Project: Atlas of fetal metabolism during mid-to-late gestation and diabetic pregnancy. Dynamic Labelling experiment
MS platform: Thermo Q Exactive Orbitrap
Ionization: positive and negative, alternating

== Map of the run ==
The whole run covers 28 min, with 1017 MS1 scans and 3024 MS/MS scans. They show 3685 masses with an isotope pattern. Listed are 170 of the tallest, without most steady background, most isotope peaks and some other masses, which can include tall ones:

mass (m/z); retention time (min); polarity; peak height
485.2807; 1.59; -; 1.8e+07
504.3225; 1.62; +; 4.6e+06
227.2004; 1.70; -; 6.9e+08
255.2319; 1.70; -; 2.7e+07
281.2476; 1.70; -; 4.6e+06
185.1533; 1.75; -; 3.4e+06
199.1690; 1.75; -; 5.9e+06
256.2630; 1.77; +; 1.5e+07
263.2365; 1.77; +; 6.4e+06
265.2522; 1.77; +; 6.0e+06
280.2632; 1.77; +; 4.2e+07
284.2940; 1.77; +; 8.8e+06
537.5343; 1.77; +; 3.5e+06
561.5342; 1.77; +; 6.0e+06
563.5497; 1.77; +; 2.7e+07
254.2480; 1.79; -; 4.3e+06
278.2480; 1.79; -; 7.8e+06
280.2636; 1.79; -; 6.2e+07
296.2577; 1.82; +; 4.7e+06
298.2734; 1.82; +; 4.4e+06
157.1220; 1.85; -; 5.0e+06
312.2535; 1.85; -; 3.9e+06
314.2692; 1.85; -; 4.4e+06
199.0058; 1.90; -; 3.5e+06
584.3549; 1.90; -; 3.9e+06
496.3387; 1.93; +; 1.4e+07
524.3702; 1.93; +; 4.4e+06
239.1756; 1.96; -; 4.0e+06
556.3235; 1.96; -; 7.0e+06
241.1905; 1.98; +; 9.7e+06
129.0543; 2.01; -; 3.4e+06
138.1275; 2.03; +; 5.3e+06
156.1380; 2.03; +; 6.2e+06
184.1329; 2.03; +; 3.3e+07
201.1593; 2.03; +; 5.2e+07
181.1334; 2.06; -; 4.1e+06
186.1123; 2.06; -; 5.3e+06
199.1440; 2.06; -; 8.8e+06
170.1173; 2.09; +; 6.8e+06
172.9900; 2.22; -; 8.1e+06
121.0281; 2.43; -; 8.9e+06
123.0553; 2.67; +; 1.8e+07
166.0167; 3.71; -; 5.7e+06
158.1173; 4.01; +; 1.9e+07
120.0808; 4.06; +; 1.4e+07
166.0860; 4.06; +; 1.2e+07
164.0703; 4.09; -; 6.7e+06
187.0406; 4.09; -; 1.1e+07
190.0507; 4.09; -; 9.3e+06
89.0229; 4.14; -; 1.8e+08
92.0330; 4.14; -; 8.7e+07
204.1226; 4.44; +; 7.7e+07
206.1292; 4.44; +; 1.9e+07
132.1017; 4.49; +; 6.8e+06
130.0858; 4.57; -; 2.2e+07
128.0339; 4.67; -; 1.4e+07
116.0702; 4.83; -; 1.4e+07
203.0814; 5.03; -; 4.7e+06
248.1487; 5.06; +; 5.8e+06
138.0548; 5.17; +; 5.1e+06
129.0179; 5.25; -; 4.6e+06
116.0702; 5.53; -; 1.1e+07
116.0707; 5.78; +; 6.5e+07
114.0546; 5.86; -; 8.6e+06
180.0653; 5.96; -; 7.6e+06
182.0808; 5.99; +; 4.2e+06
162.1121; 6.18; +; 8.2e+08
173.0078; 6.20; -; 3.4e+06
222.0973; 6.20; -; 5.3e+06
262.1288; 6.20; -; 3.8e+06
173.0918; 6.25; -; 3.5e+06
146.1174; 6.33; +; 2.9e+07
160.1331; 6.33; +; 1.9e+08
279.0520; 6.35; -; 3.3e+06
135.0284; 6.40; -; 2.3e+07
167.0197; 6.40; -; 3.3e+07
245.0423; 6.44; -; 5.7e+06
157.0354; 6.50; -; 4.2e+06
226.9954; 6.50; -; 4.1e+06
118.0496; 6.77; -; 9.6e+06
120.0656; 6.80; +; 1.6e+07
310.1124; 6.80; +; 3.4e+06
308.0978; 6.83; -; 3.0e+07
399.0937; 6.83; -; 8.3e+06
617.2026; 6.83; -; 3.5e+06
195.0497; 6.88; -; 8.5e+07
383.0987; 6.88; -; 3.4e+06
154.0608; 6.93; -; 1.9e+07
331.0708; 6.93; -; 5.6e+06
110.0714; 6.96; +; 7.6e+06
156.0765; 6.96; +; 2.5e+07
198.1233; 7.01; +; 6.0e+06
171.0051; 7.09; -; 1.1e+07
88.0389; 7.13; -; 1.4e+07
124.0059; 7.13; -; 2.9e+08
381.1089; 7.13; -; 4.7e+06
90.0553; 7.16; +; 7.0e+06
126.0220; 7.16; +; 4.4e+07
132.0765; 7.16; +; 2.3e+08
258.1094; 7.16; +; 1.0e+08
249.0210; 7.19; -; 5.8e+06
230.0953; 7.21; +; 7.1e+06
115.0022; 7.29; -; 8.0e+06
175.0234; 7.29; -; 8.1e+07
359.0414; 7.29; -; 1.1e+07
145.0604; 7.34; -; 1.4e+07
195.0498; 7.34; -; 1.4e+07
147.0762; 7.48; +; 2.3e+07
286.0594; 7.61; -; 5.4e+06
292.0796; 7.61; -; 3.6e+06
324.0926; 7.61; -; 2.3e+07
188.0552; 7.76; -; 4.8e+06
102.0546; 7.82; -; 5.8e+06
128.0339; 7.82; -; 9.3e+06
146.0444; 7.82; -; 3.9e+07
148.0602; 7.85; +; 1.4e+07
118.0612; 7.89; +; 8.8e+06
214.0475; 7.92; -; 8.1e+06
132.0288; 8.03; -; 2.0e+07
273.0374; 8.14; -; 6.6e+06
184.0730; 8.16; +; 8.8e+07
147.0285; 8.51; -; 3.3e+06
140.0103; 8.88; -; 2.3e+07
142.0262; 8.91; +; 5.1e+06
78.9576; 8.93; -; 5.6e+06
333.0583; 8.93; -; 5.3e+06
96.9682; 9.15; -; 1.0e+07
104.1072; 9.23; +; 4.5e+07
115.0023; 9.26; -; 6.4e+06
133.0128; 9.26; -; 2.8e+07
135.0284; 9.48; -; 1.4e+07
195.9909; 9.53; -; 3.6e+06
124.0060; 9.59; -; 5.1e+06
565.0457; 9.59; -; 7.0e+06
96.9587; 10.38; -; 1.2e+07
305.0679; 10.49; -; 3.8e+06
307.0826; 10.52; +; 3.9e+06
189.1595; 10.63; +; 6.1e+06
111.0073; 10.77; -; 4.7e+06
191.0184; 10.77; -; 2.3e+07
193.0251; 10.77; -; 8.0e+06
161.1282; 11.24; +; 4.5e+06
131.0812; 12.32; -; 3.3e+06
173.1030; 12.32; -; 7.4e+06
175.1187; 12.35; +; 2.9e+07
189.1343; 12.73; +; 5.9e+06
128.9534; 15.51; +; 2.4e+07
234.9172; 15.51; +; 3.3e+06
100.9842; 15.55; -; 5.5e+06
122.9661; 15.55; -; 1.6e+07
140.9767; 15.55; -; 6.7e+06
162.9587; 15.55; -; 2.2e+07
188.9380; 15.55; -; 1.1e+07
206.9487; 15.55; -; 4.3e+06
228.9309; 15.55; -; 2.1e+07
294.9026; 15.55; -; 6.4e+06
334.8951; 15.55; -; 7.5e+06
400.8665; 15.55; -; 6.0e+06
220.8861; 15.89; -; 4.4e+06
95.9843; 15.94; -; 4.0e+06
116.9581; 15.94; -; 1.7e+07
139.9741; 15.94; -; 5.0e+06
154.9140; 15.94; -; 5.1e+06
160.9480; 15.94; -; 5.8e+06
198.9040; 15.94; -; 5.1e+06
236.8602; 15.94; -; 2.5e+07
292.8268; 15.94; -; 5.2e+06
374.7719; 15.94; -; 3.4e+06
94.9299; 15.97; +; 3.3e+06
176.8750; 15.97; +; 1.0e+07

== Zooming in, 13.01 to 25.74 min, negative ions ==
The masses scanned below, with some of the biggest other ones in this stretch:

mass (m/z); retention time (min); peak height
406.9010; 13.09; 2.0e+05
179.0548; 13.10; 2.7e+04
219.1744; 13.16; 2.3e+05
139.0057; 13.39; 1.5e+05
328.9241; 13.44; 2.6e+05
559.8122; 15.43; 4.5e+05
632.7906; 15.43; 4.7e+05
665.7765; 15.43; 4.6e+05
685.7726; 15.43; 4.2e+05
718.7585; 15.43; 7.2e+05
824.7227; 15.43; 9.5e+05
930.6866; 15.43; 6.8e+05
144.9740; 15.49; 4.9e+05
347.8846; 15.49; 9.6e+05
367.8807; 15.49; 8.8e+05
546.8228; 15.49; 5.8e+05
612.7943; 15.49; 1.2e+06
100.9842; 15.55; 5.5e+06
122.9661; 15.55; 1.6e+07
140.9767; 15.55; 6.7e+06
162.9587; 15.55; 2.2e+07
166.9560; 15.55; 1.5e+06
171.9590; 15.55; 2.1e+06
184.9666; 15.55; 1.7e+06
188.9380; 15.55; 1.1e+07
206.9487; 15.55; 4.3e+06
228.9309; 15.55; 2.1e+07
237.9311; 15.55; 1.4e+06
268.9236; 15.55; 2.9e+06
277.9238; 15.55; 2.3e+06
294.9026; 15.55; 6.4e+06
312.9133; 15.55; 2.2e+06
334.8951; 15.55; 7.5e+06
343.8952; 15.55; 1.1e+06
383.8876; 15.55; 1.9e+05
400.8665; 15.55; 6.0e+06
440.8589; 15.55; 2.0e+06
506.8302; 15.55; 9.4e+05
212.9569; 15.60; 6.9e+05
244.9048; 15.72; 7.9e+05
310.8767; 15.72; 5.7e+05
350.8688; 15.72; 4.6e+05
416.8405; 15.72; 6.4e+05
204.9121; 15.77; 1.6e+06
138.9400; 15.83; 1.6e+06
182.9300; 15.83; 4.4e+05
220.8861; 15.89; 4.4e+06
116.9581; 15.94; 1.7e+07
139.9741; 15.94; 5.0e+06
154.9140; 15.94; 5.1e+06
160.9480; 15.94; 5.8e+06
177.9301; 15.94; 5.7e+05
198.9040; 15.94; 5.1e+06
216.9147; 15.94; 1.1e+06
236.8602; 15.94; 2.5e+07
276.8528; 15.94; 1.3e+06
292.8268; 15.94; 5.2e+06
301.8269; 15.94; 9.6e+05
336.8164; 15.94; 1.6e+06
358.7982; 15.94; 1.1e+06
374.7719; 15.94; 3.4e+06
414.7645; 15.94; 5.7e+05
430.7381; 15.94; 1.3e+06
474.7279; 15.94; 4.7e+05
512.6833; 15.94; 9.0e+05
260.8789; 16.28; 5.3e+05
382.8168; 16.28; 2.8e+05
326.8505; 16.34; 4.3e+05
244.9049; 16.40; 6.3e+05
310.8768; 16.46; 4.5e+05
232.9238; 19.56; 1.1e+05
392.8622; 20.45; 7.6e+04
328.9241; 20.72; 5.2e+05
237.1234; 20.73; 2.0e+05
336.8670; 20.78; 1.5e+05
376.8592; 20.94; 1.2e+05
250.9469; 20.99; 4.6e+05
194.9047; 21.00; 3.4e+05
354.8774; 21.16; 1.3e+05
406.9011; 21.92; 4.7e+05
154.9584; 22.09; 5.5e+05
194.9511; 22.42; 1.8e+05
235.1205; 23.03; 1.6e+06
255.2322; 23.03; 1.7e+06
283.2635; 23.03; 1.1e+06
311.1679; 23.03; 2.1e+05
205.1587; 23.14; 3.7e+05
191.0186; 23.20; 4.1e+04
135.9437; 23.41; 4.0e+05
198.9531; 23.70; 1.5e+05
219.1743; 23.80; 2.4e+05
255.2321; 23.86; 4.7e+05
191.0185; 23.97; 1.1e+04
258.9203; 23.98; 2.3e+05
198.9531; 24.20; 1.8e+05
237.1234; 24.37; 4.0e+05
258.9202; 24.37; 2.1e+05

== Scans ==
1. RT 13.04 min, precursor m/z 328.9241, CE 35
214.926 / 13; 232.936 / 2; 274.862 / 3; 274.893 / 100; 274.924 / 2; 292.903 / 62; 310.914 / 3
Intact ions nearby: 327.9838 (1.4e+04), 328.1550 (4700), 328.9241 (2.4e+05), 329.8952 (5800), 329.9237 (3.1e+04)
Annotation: Likely inorganic or metal-containing ion.

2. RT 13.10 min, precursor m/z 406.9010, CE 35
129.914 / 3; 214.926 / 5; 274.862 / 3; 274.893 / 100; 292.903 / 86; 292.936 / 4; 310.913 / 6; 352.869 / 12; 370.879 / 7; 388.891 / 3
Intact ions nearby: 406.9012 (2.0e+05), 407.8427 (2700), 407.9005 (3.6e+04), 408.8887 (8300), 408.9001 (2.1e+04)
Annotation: Likely inorganic or metal-containing ion.

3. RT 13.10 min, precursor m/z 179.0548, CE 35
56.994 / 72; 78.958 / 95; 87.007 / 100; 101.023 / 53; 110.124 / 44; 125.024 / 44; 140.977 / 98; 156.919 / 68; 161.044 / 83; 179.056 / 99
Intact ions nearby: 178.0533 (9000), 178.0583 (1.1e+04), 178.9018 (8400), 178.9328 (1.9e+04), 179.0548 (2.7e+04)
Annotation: Tentative composition C6H11O6-. A better scan would help confirm this. Much of the strong signal is not assigned to this ion. The spectrum may be mixed.

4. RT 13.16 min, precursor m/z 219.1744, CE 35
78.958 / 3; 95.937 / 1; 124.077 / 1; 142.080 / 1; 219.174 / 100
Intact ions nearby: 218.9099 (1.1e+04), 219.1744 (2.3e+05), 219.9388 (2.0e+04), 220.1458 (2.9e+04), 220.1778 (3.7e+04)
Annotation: Tentative composition C15H23O-.

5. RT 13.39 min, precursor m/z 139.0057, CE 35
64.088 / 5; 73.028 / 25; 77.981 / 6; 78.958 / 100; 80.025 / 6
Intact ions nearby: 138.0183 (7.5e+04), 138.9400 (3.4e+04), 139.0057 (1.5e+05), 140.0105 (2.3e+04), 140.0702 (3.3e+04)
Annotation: Likely inorganic or metal-containing ion. A better scan would help confirm this.

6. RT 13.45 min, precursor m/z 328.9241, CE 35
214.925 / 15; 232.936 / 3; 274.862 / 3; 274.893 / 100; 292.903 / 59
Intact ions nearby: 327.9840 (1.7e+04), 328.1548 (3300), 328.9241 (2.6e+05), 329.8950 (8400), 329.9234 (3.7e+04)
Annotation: Likely inorganic or metal-containing ion.

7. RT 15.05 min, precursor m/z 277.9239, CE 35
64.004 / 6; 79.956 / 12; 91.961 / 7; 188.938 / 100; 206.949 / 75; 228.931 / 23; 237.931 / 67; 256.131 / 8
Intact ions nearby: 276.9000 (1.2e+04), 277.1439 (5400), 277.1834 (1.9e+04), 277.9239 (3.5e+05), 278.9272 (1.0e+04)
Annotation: Likely inorganic or metal-containing ion.

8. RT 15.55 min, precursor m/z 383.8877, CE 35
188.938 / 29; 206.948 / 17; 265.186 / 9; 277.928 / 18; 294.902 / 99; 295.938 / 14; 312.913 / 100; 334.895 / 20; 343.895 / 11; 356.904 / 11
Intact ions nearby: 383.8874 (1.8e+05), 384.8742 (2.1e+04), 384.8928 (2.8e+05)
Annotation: Likely inorganic or metal-containing ion.

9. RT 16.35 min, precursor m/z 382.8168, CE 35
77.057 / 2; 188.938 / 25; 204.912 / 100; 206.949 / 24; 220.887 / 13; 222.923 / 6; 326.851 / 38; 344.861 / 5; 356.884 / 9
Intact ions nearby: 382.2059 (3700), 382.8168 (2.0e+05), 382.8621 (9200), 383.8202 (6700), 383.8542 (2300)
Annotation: Likely inorganic or metal-containing ion.

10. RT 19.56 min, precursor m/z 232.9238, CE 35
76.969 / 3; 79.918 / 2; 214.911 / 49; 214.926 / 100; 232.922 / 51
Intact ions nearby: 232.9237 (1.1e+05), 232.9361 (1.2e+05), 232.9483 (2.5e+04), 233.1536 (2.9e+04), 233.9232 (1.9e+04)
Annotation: Likely inorganic or metal-containing ion. The spectrum may be mixed.

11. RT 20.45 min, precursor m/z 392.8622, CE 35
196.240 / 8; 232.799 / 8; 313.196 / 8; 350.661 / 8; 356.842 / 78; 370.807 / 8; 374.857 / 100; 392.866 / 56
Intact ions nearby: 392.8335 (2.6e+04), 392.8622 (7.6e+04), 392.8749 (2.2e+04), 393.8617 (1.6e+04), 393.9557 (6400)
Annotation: Likely inorganic or metal-containing ion.

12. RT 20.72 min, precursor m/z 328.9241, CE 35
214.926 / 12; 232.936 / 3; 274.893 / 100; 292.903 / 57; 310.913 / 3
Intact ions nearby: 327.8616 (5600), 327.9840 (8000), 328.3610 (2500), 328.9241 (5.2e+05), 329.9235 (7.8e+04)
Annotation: Likely inorganic or metal-containing ion.

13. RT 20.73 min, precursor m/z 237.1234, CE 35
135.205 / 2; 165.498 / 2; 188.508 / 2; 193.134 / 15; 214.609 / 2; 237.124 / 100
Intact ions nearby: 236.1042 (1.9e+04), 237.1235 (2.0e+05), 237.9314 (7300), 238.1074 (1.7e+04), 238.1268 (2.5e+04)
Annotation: Tentative composition C12H17N2O3-. A better scan would help confirm this.
Fragment ions:
- 193.134 = C11H17N2O- loss of CO2
- 237.124 = C12H17N2O3- (precursor)

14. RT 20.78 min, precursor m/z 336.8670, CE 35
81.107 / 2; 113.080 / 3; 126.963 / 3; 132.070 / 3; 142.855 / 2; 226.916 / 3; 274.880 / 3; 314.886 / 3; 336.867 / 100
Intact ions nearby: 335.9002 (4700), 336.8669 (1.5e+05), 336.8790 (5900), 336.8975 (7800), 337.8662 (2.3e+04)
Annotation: Likely inorganic or metal-containing ion.

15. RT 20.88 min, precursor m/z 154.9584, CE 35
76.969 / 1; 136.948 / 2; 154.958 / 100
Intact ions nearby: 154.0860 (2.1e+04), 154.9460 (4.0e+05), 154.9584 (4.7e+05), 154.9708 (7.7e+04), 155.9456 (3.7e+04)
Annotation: Likely inorganic or metal-containing ion. A better scan would help confirm this. The spectrum may be mixed.

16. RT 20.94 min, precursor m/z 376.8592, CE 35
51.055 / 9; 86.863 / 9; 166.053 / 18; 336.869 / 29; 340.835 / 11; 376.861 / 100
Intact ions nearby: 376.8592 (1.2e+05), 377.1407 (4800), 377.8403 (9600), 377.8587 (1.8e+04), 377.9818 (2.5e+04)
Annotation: Likely inorganic or metal-containing ion.

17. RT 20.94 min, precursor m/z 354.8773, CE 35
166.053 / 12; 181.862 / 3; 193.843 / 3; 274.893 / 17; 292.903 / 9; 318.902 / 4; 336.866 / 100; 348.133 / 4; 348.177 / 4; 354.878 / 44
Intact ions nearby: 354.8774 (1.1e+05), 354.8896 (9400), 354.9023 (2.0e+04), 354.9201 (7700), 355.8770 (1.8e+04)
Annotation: Likely inorganic or metal-containing ion.

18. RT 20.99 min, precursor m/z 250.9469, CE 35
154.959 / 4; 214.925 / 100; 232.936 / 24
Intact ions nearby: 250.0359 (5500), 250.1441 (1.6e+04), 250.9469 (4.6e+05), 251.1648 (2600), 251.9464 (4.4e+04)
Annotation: Likely inorganic or metal-containing ion.

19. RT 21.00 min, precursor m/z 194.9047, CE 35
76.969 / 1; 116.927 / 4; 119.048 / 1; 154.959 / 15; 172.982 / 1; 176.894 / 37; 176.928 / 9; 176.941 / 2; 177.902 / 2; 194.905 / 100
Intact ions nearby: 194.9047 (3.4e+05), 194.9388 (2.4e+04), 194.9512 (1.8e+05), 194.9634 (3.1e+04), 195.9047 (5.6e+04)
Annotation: Likely inorganic or metal-containing ion.

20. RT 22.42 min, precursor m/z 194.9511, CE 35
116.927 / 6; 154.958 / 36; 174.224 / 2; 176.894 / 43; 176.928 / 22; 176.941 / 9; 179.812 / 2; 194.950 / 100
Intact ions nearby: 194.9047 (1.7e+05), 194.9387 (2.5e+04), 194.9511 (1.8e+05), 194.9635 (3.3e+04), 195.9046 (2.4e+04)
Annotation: Likely inorganic or metal-containing ion. The spectrum may be mixed.

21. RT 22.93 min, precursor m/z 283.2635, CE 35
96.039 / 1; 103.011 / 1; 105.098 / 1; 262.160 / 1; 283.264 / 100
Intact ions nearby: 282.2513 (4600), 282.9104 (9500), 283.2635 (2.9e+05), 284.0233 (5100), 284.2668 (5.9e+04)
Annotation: Ion formula C18H35O2-; adduct and structure open.

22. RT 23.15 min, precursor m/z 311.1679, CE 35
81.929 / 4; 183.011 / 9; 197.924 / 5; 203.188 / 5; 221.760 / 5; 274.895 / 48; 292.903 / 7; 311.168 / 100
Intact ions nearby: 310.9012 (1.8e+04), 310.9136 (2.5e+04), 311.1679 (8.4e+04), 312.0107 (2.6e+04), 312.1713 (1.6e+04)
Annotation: Tentative composition C17H27O3S-. A better scan would help confirm this.

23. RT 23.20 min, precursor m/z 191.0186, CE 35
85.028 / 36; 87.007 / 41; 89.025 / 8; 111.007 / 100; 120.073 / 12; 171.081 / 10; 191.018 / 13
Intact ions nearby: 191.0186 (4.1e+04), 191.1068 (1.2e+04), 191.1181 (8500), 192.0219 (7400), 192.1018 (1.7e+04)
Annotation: Ion formula C6H7O7-; adduct and structure open. A better scan would help confirm this.

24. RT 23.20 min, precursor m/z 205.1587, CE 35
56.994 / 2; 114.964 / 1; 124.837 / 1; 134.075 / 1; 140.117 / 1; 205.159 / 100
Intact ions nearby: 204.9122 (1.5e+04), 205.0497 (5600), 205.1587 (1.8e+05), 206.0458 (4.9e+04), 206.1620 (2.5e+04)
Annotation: Tentative composition C14H21O-.

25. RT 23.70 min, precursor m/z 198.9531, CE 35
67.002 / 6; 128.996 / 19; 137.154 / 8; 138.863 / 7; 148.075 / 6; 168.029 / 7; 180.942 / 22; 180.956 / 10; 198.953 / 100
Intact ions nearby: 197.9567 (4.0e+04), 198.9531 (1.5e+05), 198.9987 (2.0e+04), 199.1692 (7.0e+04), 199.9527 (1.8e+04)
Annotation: Likely inorganic or metal-containing ion.

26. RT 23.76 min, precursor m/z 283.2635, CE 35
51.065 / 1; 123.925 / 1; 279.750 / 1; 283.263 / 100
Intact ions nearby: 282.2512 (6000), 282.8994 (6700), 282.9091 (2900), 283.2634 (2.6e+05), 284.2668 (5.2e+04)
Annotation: Ion formula C18H35O2-; adduct and structure open.

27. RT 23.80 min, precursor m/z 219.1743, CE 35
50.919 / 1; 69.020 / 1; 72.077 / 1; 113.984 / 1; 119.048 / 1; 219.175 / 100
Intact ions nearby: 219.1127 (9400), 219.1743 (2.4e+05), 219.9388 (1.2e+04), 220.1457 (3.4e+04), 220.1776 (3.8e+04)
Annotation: Tentative composition C15H23O-.

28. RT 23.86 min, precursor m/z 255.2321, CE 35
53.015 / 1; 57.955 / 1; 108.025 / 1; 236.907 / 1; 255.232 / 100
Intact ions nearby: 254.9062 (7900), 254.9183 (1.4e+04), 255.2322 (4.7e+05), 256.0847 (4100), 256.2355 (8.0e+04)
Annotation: Tentative composition C16H31O2-.

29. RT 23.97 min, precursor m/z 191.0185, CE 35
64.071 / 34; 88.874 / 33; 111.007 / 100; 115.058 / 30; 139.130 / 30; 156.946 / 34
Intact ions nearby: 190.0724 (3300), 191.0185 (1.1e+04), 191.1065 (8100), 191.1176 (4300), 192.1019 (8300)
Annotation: Tentative composition C6H7O7-. The spectrum may be mixed.

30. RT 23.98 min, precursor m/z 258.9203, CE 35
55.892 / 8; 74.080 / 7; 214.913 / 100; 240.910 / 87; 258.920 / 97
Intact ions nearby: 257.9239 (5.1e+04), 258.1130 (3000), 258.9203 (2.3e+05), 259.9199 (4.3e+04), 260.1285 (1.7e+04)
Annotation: Likely inorganic or metal-containing ion.

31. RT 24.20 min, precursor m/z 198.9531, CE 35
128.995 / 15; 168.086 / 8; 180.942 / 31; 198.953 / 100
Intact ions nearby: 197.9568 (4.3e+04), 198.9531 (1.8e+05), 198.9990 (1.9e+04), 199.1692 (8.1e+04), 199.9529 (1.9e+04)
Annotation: Likely inorganic or metal-containing ion. A better scan would help confirm this.

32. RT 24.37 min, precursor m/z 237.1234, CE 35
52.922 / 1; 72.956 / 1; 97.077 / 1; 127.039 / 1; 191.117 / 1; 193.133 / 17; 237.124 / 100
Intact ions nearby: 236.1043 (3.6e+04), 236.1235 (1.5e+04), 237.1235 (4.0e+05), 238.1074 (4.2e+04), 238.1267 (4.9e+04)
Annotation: Ion formula C12H17N2O3-; adduct and structure open. A better scan would help confirm this.

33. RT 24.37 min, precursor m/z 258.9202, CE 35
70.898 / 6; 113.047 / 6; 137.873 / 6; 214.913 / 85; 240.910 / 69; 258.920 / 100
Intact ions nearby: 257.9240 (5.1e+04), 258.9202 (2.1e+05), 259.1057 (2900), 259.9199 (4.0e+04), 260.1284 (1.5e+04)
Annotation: Likely inorganic or metal-containing ion. A better scan would help confirm this.

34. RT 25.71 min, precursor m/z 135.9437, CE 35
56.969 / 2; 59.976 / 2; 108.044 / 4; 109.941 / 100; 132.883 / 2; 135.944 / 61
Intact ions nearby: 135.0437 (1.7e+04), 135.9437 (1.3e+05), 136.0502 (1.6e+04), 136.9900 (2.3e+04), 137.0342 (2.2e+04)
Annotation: Likely inorganic or metal-containing ion.

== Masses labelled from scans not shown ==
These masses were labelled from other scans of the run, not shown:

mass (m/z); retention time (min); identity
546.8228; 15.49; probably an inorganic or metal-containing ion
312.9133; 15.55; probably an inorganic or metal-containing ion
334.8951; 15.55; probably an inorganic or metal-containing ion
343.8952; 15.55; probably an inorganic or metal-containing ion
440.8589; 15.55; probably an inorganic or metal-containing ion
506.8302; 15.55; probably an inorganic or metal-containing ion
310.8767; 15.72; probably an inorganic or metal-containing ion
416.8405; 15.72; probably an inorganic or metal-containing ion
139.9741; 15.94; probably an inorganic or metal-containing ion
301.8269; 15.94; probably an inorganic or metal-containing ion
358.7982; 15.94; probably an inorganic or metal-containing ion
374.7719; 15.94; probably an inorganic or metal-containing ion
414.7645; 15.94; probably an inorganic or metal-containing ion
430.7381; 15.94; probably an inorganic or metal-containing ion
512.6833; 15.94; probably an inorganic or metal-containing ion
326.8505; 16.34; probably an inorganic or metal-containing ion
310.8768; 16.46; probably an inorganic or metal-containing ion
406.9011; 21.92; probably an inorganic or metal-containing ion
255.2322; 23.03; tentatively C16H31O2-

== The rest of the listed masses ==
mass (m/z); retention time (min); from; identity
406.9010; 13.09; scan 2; probably an inorganic or metal-containing ion
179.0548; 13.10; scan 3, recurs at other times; tentatively C6H11O6- (the spectrum may be mixed) (perhaps background, or a peak's tail)
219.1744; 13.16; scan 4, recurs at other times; tentatively C15H23O- (perhaps background, or a peak's tail)
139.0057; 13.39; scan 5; probably an inorganic or metal-containing ion
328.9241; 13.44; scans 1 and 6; probably an inorganic or metal-containing ion
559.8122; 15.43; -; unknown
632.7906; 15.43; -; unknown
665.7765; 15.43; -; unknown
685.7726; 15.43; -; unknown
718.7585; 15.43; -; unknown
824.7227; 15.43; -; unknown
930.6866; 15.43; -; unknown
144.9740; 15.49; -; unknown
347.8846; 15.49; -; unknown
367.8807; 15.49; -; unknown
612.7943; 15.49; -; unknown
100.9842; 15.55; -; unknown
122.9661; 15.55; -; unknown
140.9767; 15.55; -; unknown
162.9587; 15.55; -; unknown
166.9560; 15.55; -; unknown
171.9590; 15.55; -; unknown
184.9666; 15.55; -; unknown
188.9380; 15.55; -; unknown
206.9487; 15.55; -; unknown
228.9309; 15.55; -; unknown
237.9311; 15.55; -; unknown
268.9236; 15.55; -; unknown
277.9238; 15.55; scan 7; probably an inorganic or metal-containing ion
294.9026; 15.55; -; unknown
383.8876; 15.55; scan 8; probably an inorganic or metal-containing ion
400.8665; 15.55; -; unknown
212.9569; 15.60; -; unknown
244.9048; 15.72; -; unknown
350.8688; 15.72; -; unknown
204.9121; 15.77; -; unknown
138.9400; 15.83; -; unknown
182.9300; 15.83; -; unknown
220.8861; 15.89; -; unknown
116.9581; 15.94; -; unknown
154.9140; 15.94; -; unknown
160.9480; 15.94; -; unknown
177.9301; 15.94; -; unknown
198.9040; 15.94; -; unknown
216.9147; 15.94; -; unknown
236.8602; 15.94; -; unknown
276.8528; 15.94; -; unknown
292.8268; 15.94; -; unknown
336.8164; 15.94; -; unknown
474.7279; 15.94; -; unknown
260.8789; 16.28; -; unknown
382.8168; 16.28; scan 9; probably an inorganic or metal-containing ion
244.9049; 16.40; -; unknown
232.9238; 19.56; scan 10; probably an inorganic or metal-containing ion
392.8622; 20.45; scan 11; probably an inorganic or metal-containing ion
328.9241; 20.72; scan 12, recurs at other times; probably an inorganic or metal-containing ion (perhaps background, or a peak's tail)
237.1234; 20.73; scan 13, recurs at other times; tentatively C12H17N2O3- (perhaps background, or a peak's tail)
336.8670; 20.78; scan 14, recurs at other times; probably an inorganic or metal-containing ion (perhaps background, or a peak's tail)
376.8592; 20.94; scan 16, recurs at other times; probably an inorganic or metal-containing ion (perhaps background, or a peak's tail)
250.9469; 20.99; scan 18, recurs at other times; probably an inorganic or metal-containing ion (perhaps background, or a peak's tail)
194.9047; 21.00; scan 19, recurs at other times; probably an inorganic or metal-containing ion (perhaps background, or a peak's tail)
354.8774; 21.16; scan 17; probably an inorganic or metal-containing ion
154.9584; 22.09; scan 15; probably an inorganic or metal-containing ion
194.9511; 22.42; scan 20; probably an inorganic or metal-containing ion
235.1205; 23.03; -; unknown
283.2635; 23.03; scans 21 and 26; probably C18H35O2-
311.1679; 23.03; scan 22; tentatively C17H27O3S-
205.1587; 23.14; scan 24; tentatively C14H21O-
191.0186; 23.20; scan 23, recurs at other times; probably C6H7O7- (perhaps background, or a peak's tail)
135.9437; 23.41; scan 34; probably an inorganic or metal-containing ion
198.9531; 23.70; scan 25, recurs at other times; probably an inorganic or metal-containing ion (perhaps background, or a peak's tail)
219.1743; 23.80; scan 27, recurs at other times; tentatively C15H23O- (perhaps background, or a peak's tail)
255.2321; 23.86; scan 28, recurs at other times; tentatively C16H31O2- (perhaps background, or a peak's tail)
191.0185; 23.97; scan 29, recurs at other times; tentatively C6H7O7- (the spectrum may be mixed) (perhaps background, or a peak's tail)
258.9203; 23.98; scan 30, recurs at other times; probably an inorganic or metal-containing ion (perhaps background, or a peak's tail)
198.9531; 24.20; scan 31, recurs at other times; probably an inorganic or metal-containing ion (perhaps background, or a peak's tail)
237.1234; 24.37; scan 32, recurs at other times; probably C12H17N2O3- (perhaps background, or a peak's tail)
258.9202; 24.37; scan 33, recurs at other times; probably an inorganic or metal-containing ion (perhaps background, or a peak's tail)